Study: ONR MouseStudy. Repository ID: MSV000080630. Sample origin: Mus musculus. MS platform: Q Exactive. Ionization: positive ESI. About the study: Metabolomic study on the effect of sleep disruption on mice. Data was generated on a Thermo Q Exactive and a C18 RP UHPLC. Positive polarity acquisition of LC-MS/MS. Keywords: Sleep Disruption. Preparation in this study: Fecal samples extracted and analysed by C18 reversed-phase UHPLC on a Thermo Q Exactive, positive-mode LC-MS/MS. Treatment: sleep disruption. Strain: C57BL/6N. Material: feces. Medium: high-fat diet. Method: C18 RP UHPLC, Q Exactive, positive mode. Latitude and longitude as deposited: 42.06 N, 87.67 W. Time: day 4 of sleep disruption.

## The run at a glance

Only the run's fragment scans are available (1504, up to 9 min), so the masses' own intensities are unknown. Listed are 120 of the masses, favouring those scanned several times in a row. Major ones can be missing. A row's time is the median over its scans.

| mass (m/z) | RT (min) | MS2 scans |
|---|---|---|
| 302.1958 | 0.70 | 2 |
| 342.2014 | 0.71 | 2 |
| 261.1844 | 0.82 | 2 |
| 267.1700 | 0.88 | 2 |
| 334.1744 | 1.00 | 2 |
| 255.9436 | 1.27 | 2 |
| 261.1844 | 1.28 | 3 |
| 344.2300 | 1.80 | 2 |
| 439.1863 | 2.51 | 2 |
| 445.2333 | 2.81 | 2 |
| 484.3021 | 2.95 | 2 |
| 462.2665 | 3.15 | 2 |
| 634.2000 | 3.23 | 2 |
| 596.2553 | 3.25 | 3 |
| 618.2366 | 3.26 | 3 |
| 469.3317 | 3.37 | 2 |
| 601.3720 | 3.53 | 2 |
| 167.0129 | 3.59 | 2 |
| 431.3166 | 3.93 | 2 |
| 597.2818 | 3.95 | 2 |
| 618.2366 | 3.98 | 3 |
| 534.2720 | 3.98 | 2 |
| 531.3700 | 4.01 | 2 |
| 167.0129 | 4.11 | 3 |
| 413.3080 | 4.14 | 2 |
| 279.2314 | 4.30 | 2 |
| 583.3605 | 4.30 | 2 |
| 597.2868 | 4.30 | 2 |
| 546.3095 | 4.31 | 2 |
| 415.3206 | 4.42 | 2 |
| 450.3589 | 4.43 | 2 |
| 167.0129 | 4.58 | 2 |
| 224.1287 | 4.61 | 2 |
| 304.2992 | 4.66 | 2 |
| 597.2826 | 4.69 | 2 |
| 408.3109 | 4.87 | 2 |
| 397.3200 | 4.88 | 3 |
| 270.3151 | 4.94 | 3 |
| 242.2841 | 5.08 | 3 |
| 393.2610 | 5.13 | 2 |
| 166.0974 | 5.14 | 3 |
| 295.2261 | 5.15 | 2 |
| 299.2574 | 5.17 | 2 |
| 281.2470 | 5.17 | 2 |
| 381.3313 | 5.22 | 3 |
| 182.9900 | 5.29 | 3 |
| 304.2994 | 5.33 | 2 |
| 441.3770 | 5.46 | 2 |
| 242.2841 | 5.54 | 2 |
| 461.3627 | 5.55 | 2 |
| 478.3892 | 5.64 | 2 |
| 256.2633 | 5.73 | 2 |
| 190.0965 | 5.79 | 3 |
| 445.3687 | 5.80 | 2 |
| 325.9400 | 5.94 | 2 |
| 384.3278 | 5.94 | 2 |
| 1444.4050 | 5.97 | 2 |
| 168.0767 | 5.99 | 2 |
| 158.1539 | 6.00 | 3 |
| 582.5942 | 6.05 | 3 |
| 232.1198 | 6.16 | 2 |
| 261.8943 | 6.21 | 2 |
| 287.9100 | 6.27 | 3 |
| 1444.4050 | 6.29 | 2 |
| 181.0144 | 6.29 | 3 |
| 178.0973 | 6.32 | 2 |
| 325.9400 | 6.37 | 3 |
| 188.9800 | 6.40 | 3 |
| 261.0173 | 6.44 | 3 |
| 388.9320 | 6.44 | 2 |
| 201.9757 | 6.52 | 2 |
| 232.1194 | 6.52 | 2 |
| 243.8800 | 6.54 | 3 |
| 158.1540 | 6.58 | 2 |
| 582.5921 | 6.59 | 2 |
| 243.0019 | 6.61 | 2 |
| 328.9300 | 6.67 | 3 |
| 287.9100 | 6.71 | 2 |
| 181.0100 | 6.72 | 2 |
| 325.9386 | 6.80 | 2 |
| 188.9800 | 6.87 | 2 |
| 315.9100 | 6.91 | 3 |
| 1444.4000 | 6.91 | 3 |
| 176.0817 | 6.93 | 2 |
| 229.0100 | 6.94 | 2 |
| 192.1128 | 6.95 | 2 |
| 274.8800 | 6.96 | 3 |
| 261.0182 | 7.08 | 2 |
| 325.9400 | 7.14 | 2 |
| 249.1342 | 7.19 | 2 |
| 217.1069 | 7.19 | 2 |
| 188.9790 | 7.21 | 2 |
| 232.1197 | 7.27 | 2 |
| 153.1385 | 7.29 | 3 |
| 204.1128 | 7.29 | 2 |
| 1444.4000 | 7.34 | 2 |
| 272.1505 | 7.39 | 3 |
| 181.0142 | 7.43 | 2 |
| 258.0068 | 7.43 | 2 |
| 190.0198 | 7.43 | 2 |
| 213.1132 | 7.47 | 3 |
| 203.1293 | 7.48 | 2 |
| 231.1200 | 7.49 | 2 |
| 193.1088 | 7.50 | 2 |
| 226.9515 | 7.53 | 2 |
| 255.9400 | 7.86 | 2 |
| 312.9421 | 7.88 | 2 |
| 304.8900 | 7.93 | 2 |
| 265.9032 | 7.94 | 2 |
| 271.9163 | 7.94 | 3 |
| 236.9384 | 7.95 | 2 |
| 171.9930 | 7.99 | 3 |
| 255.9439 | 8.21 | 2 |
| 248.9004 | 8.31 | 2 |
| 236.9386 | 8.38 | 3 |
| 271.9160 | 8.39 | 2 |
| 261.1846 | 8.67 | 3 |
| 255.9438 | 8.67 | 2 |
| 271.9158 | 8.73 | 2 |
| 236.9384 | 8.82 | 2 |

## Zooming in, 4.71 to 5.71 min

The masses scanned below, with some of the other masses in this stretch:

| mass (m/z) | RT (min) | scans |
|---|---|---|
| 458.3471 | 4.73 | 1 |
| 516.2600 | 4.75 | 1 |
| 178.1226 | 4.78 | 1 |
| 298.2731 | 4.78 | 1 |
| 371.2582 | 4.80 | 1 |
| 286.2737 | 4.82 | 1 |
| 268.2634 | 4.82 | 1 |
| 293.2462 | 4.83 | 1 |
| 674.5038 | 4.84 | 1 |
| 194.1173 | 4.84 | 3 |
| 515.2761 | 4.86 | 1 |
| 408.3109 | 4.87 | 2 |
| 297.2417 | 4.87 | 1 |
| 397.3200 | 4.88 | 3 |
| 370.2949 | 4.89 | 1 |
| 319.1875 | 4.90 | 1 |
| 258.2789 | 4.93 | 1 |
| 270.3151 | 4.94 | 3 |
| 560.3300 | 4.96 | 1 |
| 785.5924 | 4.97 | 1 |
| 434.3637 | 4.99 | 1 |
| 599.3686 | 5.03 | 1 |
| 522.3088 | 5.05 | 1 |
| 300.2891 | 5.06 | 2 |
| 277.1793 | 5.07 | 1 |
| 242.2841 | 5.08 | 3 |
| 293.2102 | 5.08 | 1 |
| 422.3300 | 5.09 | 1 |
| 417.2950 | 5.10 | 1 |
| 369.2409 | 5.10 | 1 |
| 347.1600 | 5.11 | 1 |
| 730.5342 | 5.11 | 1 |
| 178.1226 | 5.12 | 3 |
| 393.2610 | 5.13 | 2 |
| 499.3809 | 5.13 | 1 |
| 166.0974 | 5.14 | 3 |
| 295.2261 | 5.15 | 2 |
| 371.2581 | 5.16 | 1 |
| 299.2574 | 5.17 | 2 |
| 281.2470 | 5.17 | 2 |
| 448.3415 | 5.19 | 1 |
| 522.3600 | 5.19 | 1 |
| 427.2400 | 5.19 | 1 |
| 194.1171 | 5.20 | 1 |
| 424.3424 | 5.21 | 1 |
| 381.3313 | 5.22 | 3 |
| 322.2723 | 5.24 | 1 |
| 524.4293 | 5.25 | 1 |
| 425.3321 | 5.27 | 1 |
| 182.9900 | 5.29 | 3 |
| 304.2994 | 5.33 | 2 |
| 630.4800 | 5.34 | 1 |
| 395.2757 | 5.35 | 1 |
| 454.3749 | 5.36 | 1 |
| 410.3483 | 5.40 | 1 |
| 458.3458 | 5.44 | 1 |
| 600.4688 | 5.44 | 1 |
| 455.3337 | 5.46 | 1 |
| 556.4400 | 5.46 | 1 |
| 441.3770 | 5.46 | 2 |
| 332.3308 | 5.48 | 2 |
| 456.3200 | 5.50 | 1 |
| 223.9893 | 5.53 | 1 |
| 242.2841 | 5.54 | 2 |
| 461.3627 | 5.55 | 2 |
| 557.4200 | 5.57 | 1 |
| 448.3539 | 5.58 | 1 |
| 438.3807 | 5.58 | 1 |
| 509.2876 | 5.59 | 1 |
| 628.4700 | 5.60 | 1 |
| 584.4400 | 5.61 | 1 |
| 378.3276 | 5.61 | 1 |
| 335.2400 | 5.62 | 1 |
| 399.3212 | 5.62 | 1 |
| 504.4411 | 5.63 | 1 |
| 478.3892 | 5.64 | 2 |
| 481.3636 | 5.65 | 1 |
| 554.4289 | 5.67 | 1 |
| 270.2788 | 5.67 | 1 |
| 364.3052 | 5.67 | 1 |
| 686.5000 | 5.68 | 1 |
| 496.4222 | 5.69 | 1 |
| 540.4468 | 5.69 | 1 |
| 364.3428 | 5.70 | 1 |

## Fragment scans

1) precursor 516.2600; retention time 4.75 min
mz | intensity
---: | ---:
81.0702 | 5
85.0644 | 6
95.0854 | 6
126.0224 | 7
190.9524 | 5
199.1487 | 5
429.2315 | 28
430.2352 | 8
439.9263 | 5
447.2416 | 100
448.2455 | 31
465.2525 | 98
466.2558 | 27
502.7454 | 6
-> By mass alone: 95.0854 C7H11+, 81.0702 C6H9+. Ranked ion formulas (unconfirmed): C28H38NO8+, score 0.32; C25H42NO8S+, score 0.14. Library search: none.

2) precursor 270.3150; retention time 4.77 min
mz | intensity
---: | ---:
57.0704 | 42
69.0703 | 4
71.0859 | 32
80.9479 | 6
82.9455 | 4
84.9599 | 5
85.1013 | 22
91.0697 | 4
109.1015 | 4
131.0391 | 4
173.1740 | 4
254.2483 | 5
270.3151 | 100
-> Ion formula C18H40N+; adduct and structure open. Confidence 1.00. Class: Organonitrogen compounds.
Peak assignments: 270.3151 C18H40N+ (precursor); 85.1013 C6H13+ (C12H27N lost); 71.0859 C5H11+ (C13H29N lost); 69.0703 C5H9+; 57.0704 C4H9+

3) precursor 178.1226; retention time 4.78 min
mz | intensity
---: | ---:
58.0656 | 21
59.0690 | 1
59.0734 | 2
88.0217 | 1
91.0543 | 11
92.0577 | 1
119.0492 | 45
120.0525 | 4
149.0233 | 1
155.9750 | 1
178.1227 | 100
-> Ion formula C11H16NO+; adduct and structure open. Confidence 1.00. Class: Benzene and substituted derivatives.
Peak assignments: 178.1227 C11H16NO+ (precursor); 119.0492 C8H7O+ (C3H9N lost); 91.0543 C7H7+ (C4H9NO lost); 58.0656 C3H8N+ (C8H8O lost)
Ranked candidates for C11H16NO [M]+: (3-formylphenyl)methyl-trimethylazanium, C[N+](C)(C)Cc1cccc(C=O)c1: 34%; (2-formylphenyl)methyl-trimethylazanium, C[N+](C)(C)Cc1ccccc1C=O: 27%; trimethyl(phenacyl)azanium, C[N+](C)(C)CC(=O)c1ccccc1: 16%; (4-formylphenyl)methyl-trimethylazanium, C[N+](C)(C)Cc1ccc(C=O)cc1: 4%; none of these: 19%

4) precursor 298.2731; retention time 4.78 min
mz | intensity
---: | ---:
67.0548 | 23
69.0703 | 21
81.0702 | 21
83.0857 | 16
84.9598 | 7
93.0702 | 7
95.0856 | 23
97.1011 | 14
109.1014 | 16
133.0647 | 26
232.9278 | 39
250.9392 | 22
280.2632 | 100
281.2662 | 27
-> Likely formula C18H35NO2 ([M+H]+, ion C18H36NO2+). Confidence 0.77.
Peak assignments: 280.2632 C18H34NO+ (H2O lost); 109.1014 C8H13+ (C10H23NO2 lost); 97.1011 C7H13+; 95.0856 C7H11+; 93.0702 C7H9+; 83.0857 C6H11+; 81.0702 C6H9+; 69.0703 C5H9+; 67.0548 C5H7+

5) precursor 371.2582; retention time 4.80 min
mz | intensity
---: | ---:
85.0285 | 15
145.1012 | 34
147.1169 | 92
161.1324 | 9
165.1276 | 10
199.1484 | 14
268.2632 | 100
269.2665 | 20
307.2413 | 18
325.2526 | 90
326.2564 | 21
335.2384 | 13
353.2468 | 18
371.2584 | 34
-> Ion formula C24H35O3+; adduct and structure open. Confidence 1.00. Class: Steroids and steroid derivatives.
Peak assignments: 371.2584 C24H35O3+ (precursor); 353.2468 C24H33O2+ (H2O lost); 335.2384 C24H31O+ (2 H2O lost); 325.2526 C23H33O+ (CH2O2 lost); 307.2413 C23H31+ (CH2O2 + H2O lost); 199.1484 C15H19+ (C9H16O3 lost); 165.1276 C11H17O+; 161.1324 C12H17+; 147.1169 C11H15+; 145.1012 C11H13+; 85.0285 C4H5O2+
Ranked candidates for C24H36O4 [M+H-H2O]+: 3,12-Diketocholanic acid, CC(CCC(=O)O)C1CCC2C3CCC4CC(=O)CCC4(C)C3CC(=O)C12C: 42%; none of these: 58%

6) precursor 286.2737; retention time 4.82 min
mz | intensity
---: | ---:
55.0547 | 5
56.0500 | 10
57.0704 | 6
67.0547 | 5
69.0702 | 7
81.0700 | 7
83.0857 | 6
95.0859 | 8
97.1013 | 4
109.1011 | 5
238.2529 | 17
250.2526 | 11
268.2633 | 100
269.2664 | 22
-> Likely formula C17H35NO2 ([M+H]+, ion C17H36NO2+). Confidence 0.96.
Peak assignments: 268.2633 C17H34NO+ (H2O lost); 250.2526 C17H32N+ (2 H2O lost); 238.2529 C16H32N+ (CH4O2 lost); 109.1011 C8H13+; 97.1013 C7H13+ (C10H23NO2 lost); 95.0859 C7H11+; 83.0857 C6H11+; 81.0700 C6H9+; 69.0702 C5H9+; 67.0547 C5H7+; 57.0704 C4H9+; 56.0500 C3H6N+; 55.0547 C4H7+

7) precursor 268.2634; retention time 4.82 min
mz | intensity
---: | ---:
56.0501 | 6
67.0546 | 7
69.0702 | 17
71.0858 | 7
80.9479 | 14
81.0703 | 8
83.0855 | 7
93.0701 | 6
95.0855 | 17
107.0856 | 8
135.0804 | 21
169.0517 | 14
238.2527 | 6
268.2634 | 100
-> Appears at about the same time as scan 6, and the two masses fit one molecule, C17H35NO2, as [M+H]+ there and [M+H-H2O]+ here. That would make the ion C17H34NO+.
Peak assignments: 268.2634 C17H34NO+ (precursor); 238.2527 C16H32N+ (CH2O lost); 107.0856 C8H11+; 95.0855 C7H11+ (C10H23NO lost); 93.0701 C7H9+; 83.0855 C6H11+ (C11H23NO lost); 81.0703 C6H9+ (C11H25NO lost); 71.0858 C5H11+ (C12H23NO lost); 69.0702 C5H9+ (C12H25NO lost); 67.0546 C5H7+; 56.0501 C3H6N+

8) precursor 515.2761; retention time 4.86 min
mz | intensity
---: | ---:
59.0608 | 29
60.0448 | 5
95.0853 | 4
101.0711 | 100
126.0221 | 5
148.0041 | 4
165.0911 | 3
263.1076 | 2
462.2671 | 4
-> By mass alone: 101.0711 C4H9N2O+, 59.0608 C2H7N2+. No formula scored well. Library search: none.

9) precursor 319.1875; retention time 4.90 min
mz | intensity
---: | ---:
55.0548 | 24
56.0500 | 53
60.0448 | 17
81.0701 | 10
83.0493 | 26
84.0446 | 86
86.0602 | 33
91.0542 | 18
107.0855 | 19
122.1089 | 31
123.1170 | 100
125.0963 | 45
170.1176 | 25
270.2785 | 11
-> Likely formula C14H23NO6 ([M+NH4]+, ion C14H27N2O6+). This ion alone may not settle the call. Confidence 0.83.
Peak assignments: 170.1176 C9H16NO2+ (C5H11NO4 lost); 125.0963 C8H13O+ (C6H14N2O5 lost); 123.1170 C9H15+ (C5H12N2O6 lost); 107.0855 C8H11+; 91.0542 C7H7+; 86.0602 C4H8NO+; 84.0446 C4H6NO+; 83.0493 C5H7O+; 81.0701 C6H9+; 60.0448 C2H6NO+; 56.0500 C3H6N+; 55.0548 C4H7+

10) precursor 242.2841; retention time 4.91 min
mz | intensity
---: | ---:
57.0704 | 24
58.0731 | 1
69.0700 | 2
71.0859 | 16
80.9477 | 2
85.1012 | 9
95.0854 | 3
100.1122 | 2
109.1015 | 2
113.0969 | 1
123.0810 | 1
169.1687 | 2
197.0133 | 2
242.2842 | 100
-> Ion formula C16H36N+; adduct and structure open. Confidence 1.00. Class: Organonitrogen compounds.
Peak assignments: 242.2842 C16H36N+ (precursor); 100.1122 C6H14N+ (C10H22 lost); 85.1012 C6H13+ (C10H23N lost); 71.0859 C5H11+ (C11H25N lost); 69.0700 C5H9+; 57.0704 C4H9+ (C12H27N lost)

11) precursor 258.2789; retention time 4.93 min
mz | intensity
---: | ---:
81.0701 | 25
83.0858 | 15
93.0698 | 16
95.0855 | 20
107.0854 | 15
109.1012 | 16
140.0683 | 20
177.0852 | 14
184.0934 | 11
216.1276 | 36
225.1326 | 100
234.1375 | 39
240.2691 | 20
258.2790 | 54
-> Best ion formula, uncertain: C16H36NO+. Much of the strong signal is not assigned to this ion.

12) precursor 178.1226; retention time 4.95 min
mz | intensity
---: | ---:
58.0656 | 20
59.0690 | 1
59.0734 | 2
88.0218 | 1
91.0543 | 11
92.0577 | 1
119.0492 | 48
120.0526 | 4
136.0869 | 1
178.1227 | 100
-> Ion formula C11H16NO+; adduct and structure open. Confidence 1.00. Class: Benzene and substituted derivatives.
Peak assignments: 178.1227 C11H16NO+ (precursor); 119.0492 C8H7O+ (C3H9N lost); 91.0543 C7H7+ (C4H9NO lost); 58.0656 C3H8N+ (C8H8O lost)
Ranked candidates for C11H16NO [M]+: (3-formylphenyl)methyl-trimethylazanium, C[N+](C)(C)Cc1cccc(C=O)c1: 34%; (2-formylphenyl)methyl-trimethylazanium, C[N+](C)(C)Cc1ccccc1C=O: 27%; trimethyl(phenacyl)azanium, C[N+](C)(C)CC(=O)c1ccccc1: 16%; (4-formylphenyl)methyl-trimethylazanium, C[N+](C)(C)Cc1ccc(C=O)cc1: 4%; none of these: 19%

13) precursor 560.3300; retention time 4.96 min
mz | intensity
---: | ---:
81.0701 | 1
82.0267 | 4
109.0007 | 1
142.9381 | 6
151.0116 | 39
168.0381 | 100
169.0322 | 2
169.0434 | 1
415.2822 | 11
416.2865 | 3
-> Ranked ion formulas (unconfirmed): C28H47N3NaO7+, score 0.12. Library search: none.

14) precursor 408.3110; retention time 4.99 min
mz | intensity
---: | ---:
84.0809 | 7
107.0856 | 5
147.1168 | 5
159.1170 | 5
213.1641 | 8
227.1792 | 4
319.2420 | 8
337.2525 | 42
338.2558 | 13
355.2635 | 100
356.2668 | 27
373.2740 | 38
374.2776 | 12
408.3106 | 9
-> Ion formula C24H42NO4+; adduct and structure open. Confidence 1.00. Class: Steroids and steroid derivatives.
Peak assignments: 408.3106 C24H42NO4+ (precursor); 373.2740 C24H37O3+ (H2O + NH3 lost); 355.2635 C24H35O2+ (2 H2O + NH3 lost); 337.2525 C24H33O+; 319.2420 C24H31+; 213.1641 C16H21+; 159.1170 C12H15+; 147.1168 C11H15+; 107.0856 C8H11+

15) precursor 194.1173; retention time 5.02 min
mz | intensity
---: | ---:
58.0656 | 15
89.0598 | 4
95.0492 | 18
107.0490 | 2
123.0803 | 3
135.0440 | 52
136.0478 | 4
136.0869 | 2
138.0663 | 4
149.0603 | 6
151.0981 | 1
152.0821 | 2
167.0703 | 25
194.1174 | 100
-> Ion formula C11H16NO2+; adduct and structure open. Confidence 0.97.
Peak assignments: 194.1174 C11H16NO2+ (precursor); 149.0603 C9H9O2+ (C2H7N lost); 135.0440 C8H7O2+ (C3H9N lost); 123.0803 C8H11O+ (C3H5NO lost); 107.0490 C7H7O+ (C4H9NO lost); 95.0492 C6H7O+ (C5H9NO lost); 58.0656 C3H8N+ (C8H8O2 lost)

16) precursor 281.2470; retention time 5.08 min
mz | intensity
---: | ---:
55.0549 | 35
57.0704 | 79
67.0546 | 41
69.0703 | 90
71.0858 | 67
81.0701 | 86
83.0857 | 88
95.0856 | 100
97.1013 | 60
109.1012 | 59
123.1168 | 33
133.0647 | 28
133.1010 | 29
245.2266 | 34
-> Ion formula C18H33O2+; adduct and structure open. Confidence 1.00.
Peak assignments: 245.2266 C18H29+ (2 H2O lost); 133.1010 C10H13+; 123.1168 C9H15+ (C9H18O2 lost); 109.1012 C8H13+ (C10H20O2 lost); 97.1013 C7H13+ (C11H20O2 lost); 95.0856 C7H11+ (C11H22O2 lost); 83.0857 C6H11+ (C12H22O2 lost); 81.0701 C6H9+; 71.0858 C5H11+; 69.0703 C5H9+; 67.0546 C5H7+; 57.0704 C4H9+; 55.0549 C4H7+

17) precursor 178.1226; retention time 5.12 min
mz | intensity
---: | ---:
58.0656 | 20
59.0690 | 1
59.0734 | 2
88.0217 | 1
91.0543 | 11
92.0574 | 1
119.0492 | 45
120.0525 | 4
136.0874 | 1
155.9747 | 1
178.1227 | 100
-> Ion formula C11H16NO+; adduct and structure open. Confidence 1.00. Class: Benzene and substituted derivatives.
Peak assignments: 178.1227 C11H16NO+ (precursor); 119.0492 C8H7O+ (C3H9N lost); 91.0543 C7H7+ (C4H9NO lost); 58.0656 C3H8N+ (C8H8O lost)
Ranked candidates for C11H16NO [M]+: (3-formylphenyl)methyl-trimethylazanium, C[N+](C)(C)Cc1cccc(C=O)c1: 34%; (2-formylphenyl)methyl-trimethylazanium, C[N+](C)(C)Cc1ccccc1C=O: 27%; trimethyl(phenacyl)azanium, C[N+](C)(C)CC(=O)c1ccccc1: 16%; (4-formylphenyl)methyl-trimethylazanium, C[N+](C)(C)Cc1ccc(C=O)cc1: 4%; none of these: 19%

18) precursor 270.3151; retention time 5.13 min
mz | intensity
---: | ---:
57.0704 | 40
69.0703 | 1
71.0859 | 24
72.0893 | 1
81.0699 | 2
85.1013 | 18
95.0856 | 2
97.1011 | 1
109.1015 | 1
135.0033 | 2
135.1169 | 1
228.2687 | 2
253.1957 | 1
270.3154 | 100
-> Ion formula C18H40N+; adduct and structure open. Confidence 1.00. Class: Organonitrogen compounds.
Peak assignments: 270.3154 C18H40N+ (precursor); 228.2687 C15H34N+ (C3H6 lost); 85.1013 C6H13+ (C12H27N lost); 71.0859 C5H11+ (C13H29N lost); 57.0704 C4H9+

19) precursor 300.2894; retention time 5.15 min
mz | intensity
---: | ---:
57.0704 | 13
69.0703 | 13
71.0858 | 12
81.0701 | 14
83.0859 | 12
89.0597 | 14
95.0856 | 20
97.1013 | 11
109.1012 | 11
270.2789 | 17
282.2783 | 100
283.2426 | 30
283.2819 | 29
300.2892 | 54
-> Likely formula C18H37NO2 ([M+H]+, ion C18H38NO2+). Confidence 0.93.
Peak assignments: 300.2892 C18H38NO2+ (precursor); 282.2783 C18H36NO+ (H2O lost); 270.2789 C17H36NO+ (CH2O lost); 109.1012 C8H13+; 97.1013 C7H13+; 95.0856 C7H11+; 83.0859 C6H11+; 81.0701 C6H9+; 71.0858 C5H11+; 69.0703 C5H9+; 57.0704 C4H9+
Ranked candidates for C18H37NO2 [M+H]+: 3-dehydro-sphinganine, CCCCCCCCCCCCCCCC(=O)C(N)CO: 20%; 2-(2-hydroxyethylamino)hexadec-3-en-1-ol, CCCCCCCCCCCCC=CC(CO)NCCO: 4%; none of these: 76%

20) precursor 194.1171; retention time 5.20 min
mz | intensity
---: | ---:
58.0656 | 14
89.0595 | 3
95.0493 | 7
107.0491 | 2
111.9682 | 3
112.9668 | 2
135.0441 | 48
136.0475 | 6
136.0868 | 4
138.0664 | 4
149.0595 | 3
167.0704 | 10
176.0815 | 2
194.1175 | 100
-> Ion formula C11H16NO2+; adduct and structure open. Confidence 0.97.
Peak assignments: 194.1175 C11H16NO2+ (precursor); 149.0595 C9H9O2+ (C2H7N lost); 135.0441 C8H7O2+ (C3H9N lost); 107.0491 C7H7O+ (C4H9NO lost); 95.0493 C6H7O+ (C5H9NO lost); 58.0656 C3H8N+ (C8H8O2 lost)

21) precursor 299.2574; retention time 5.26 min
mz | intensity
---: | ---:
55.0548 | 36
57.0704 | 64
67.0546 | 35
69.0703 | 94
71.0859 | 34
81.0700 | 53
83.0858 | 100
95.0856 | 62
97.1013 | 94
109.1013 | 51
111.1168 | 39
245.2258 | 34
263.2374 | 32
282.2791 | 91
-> Ion formula C18H35O3+; adduct and structure open. Confidence 1.00.
Peak assignments: 263.2374 C18H31O+ (2 H2O lost); 245.2258 C18H29+ (3 H2O lost); 111.1168 C8H15+ (C10H20O3 lost); 109.1013 C8H13+ (C10H22O3 lost); 97.1013 C7H13+; 95.0856 C7H11+; 83.0858 C6H11+; 81.0700 C6H9+; 71.0859 C5H11+; 69.0703 C5H9+; 67.0546 C5H7+; 57.0704 C4H9+; 55.0548 C4H7+

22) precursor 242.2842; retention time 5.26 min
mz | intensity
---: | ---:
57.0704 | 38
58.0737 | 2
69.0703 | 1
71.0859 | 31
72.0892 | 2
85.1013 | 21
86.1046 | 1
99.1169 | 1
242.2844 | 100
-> Ion formula C16H36N+; adduct and structure open. Confidence 1.00. Class: Organonitrogen compounds.
Peak assignments: 242.2844 C16H36N+ (precursor); 85.1013 C6H13+ (C10H23N lost); 71.0859 C5H11+ (C11H25N lost); 57.0704 C4H9+ (C12H27N lost)

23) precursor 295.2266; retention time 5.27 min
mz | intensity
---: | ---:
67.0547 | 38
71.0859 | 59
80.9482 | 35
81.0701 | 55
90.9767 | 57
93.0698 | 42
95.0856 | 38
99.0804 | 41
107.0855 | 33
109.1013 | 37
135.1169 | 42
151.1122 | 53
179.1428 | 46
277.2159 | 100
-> Likely formula C18H30O3 ([M+H]+, ion C18H31O3+). Confidence 0.83.
Peak assignments: 277.2159 C18H29O2+ (H2O lost); 179.1428 C12H19O+ (C6H12O2 lost); 151.1122 C10H15O+ (C8H16O2 lost); 135.1169 C10H15+ (C8H16O3 lost); 109.1013 C8H13+ (C10H18O3 lost); 107.0855 C8H11+ (C10H20O3 lost); 99.0804 C6H11O+ (C12H20O2 lost); 95.0856 C7H11+; 93.0698 C7H9+; 81.0701 C6H9+; 71.0859 C5H11+; 67.0547 C5H7+

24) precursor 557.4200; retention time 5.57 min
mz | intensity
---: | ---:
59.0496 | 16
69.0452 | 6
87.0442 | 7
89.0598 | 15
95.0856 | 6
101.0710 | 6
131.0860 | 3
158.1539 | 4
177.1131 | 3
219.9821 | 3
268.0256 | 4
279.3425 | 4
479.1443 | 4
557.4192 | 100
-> By mass alone: 131.0860 C10H11+, 101.0710 C4H9N2O+, 95.0856 C7H11+, 89.0598 C4H9O2+, 87.0442 C4H7O2+, 69.0452 C3H5N2+, 59.0496 C3H7O+. No formula scored well. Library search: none.

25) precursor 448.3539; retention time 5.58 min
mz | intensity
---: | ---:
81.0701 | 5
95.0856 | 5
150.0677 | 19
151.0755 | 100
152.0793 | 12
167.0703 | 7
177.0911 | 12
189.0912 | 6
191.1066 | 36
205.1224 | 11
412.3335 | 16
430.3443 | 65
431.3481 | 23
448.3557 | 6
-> Neutral losses: H2O to 430.3443, 2 H2O to 412.3335. Ranked ion formulas (unconfirmed): C26H46N3O3+, score 0.83; C24H51NO4P+, score 0.16. If right, neutral C26H45N3O3, [M+H]+. Assuming C26H46N3O3+: assigned ions: 430.3443 C26H44N3O2+, 412.3335 C26H42N3O+, 205.1224 C13H17O2+, 191.1066 C12H15O2+, 189.0912 C12H13O2+, 177.0911 C11H13O2+, 167.0703 C9H11O3+, 151.0755 C9H11O2+, 95.0856 C7H11+, 81.0701 C6H9+. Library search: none.

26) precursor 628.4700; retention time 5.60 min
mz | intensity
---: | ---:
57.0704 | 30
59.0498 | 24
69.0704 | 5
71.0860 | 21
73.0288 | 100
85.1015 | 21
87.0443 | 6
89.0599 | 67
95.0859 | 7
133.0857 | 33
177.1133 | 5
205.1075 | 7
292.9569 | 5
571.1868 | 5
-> By mass alone: 95.0859 C7H11+, 89.0599 C4H9O2+, 87.0443 C4H7O2+, 85.1015 C6H13+, 73.0288 C3H5O2+, 71.0860 C5H11+, 69.0704 C5H9+, 59.0498 C3H7O+, 57.0704 C4H9+. No formula scored well. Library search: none.

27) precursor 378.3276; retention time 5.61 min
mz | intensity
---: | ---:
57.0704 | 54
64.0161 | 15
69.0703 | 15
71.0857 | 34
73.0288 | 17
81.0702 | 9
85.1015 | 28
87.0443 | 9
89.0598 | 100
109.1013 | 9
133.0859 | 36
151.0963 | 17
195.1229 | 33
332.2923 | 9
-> By mass alone: 109.1013 C8H13+, 89.0598 C4H9O2+, 87.0443 C4H7O2+, 85.1015 C6H13+, 81.0702 C6H9+, 73.0288 C3H5O2+, 71.0857 C5H11+, 69.0703 C5H9+, 57.0704 C4H9+. No formula scored well. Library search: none.

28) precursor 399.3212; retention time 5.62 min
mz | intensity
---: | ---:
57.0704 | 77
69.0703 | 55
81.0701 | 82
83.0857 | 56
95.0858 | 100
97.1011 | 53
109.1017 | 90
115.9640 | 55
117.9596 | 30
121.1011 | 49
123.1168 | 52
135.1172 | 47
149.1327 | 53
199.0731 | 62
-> By mass alone: 149.1327 C11H17+, 135.1172 C10H15+, 123.1168 C9H15+, 121.1011 C9H13+, 109.1017 C8H13+, 97.1011 C7H13+, 95.0858 C7H11+, 83.0857 C6H11+, 81.0701 C6H9+, 69.0703 C5H9+, 57.0704 C4H9+. Ranked ion formulas (unconfirmed): C22H43N2O4+, score 0.34. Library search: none.

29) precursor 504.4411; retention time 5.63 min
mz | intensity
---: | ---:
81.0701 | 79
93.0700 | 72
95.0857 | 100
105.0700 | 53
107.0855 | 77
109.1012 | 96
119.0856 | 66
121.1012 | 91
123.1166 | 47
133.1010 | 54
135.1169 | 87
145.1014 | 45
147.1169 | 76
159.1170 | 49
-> Likely formula C32H54O3 ([M+NH4]+, ion C32H58NO3+). Confidence 0.80.
Peak assignments: 159.1170 C12H15+; 147.1169 C11H15+; 145.1014 C11H13+; 135.1169 C10H15+; 133.1010 C10H13+; 123.1166 C9H15+; 121.1012 C9H13+; 119.0856 C9H11+; 109.1012 C8H13+; 107.0855 C8H11+; 105.0700 C8H9+; 95.0857 C7H11+; 93.0700 C7H9+; 81.0701 C6H9+

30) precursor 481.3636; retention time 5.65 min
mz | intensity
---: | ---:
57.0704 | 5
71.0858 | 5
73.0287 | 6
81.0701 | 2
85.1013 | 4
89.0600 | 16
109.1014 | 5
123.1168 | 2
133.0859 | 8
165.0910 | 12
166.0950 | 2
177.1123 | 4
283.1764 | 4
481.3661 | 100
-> Best ion formula, uncertain: C30H50NaO3+. This scan alone may not settle the call. Confidence 0.75.
Peak assignments: 481.3661 C30H50NaO3+ (precursor); 165.0910 C10H13O2+; 123.1168 C9H15+; 109.1014 C8H13+; 85.1013 C6H13+; 81.0701 C6H9+; 73.0287 C3H5O2+; 71.0858 C5H11+; 57.0704 C4H9+

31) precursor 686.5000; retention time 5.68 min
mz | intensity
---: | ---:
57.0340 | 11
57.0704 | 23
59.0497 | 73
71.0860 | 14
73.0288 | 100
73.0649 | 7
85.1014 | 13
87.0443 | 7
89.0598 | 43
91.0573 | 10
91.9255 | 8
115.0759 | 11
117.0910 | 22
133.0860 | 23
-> Best ion formula, uncertain: C34H72NO12+. This scan alone may not settle the call. Confidence 0.61.
Peak assignments: 133.0860 C6H13O3+; 117.0910 C6H13O2+; 115.0759 C6H11O2+; 89.0598 C4H9O2+; 87.0443 C4H7O2+; 85.1014 C6H13+; 73.0649 C4H9O+; 73.0288 C3H5O2+; 71.0860 C5H11+; 59.0497 C3H7O+; 57.0704 C4H9+; 57.0340 C3H5O+
Ranked candidates for C34H68O12 [M+NH4]+: CCCCCCCCCCCCCOCCOCCOCCOCCOCCOCCOCCOCCOCCOCCC(=O)O: 9%; CCCCCCCCCCCCCOCCOCCOCCOCCOCCOCCOCCOCCOCCOCCOC=O (in silico): 6%; none of these: 85%

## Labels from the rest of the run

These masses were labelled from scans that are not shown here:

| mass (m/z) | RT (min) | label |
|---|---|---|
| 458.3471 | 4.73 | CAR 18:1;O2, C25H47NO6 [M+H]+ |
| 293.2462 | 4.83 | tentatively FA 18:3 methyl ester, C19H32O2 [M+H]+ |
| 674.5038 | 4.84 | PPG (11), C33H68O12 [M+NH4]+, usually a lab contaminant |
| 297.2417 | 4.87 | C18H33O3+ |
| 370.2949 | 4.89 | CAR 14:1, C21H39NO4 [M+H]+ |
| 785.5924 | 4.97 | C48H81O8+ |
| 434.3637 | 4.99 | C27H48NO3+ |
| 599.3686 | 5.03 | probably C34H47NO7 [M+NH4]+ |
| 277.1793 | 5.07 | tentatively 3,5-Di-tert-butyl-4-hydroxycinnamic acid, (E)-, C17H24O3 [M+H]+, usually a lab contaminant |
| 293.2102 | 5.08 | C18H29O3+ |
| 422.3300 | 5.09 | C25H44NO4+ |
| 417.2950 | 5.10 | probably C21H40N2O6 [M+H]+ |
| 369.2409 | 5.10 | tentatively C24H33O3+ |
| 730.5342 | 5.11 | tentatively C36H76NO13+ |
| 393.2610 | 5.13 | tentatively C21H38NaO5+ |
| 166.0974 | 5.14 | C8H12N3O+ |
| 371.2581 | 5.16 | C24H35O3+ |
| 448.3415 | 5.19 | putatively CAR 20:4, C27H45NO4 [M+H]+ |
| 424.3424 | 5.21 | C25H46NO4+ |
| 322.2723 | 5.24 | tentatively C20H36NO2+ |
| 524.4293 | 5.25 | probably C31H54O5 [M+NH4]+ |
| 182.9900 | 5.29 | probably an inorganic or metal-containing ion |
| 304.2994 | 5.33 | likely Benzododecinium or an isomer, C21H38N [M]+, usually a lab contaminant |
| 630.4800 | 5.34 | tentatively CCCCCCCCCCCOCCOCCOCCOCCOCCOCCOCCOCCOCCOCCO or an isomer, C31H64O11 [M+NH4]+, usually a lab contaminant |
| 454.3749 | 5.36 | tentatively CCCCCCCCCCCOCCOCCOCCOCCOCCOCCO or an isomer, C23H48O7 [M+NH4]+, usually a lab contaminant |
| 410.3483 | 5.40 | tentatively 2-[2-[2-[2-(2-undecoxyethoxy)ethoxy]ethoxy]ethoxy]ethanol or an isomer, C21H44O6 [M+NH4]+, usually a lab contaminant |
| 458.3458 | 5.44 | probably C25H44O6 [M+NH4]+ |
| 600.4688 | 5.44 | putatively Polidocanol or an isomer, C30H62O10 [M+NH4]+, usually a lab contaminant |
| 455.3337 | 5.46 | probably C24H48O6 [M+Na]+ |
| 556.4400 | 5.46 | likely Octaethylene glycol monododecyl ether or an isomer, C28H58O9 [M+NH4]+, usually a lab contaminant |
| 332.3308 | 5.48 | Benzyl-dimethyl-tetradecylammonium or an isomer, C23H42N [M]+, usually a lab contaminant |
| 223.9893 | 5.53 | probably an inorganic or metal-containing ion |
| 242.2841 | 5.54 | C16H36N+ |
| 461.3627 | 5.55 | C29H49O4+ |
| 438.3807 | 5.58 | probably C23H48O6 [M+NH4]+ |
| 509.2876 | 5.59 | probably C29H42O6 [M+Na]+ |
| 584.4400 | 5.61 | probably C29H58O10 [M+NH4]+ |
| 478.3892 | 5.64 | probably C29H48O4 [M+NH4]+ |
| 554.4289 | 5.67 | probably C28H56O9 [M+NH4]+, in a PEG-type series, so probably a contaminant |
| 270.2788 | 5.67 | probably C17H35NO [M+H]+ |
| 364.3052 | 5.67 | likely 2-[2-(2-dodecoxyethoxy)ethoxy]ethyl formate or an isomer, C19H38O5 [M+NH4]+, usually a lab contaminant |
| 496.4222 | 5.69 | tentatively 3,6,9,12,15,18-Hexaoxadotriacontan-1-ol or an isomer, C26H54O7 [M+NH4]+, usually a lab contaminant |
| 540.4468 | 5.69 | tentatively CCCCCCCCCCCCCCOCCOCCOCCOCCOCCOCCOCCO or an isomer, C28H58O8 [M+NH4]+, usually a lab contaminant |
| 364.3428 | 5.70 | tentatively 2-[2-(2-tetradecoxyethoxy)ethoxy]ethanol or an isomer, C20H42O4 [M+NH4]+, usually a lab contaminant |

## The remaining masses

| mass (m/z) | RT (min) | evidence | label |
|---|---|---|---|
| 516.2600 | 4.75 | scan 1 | not assigned |
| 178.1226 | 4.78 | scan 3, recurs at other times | C11H16NO+ (perhaps background, or a peak's tail) |
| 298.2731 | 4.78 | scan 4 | probably C18H35NO2 [M+H]+ |
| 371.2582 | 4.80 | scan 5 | C24H35O3+ |
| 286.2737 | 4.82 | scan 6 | probably C17H35NO2 [M+H]+ |
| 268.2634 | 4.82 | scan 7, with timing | probably [M+H-H2O]+ of the molecule that gives 286.2737 (C17H35NO2) |
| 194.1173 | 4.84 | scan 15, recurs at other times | C11H16NO2+ (perhaps background, or a peak's tail) |
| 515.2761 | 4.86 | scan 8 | not assigned |
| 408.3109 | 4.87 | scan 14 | C24H42NO4+ |
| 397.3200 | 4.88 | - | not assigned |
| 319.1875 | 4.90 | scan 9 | probably C14H23NO6 [M+NH4]+ |
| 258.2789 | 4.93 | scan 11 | tentatively C16H36NO+ (the spectrum may be mixed) |
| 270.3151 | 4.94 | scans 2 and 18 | C18H40N+ |
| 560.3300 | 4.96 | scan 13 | not assigned |
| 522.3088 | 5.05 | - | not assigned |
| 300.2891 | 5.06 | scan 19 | probably C18H37NO2 [M+H]+ |
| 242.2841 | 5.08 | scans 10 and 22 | C16H36N+ |
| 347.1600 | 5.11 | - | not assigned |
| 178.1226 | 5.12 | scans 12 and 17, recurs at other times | C11H16NO+ (perhaps background, or a peak's tail) |
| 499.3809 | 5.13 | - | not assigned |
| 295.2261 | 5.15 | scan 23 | probably C18H30O3 [M+H]+ |
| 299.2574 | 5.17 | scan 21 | C18H35O3+ |
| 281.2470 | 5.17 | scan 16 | C18H33O2+ |
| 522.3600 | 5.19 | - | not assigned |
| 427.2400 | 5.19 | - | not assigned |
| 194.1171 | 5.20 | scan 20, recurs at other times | C11H16NO2+ (perhaps background, or a peak's tail) |
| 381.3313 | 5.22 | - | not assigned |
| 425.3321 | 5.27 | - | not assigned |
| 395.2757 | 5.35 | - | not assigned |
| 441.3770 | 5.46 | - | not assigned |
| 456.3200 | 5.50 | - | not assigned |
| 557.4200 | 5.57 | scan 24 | not assigned |
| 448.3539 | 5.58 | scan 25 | not assigned |
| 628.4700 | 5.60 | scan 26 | not assigned |
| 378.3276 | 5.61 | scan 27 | not assigned |
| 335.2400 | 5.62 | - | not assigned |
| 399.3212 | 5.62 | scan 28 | not assigned |
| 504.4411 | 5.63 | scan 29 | probably C32H54O3 [M+NH4]+ |
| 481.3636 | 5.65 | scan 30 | tentatively C30H50NaO3+ |
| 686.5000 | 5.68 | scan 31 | tentatively C34H72NO12+ |

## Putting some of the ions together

- At 4.82 min, 2 masses probably come from one molecule, C17H35NO2: 286.2737 [M+H]+ and 268.2634 [M+H-H2O]+.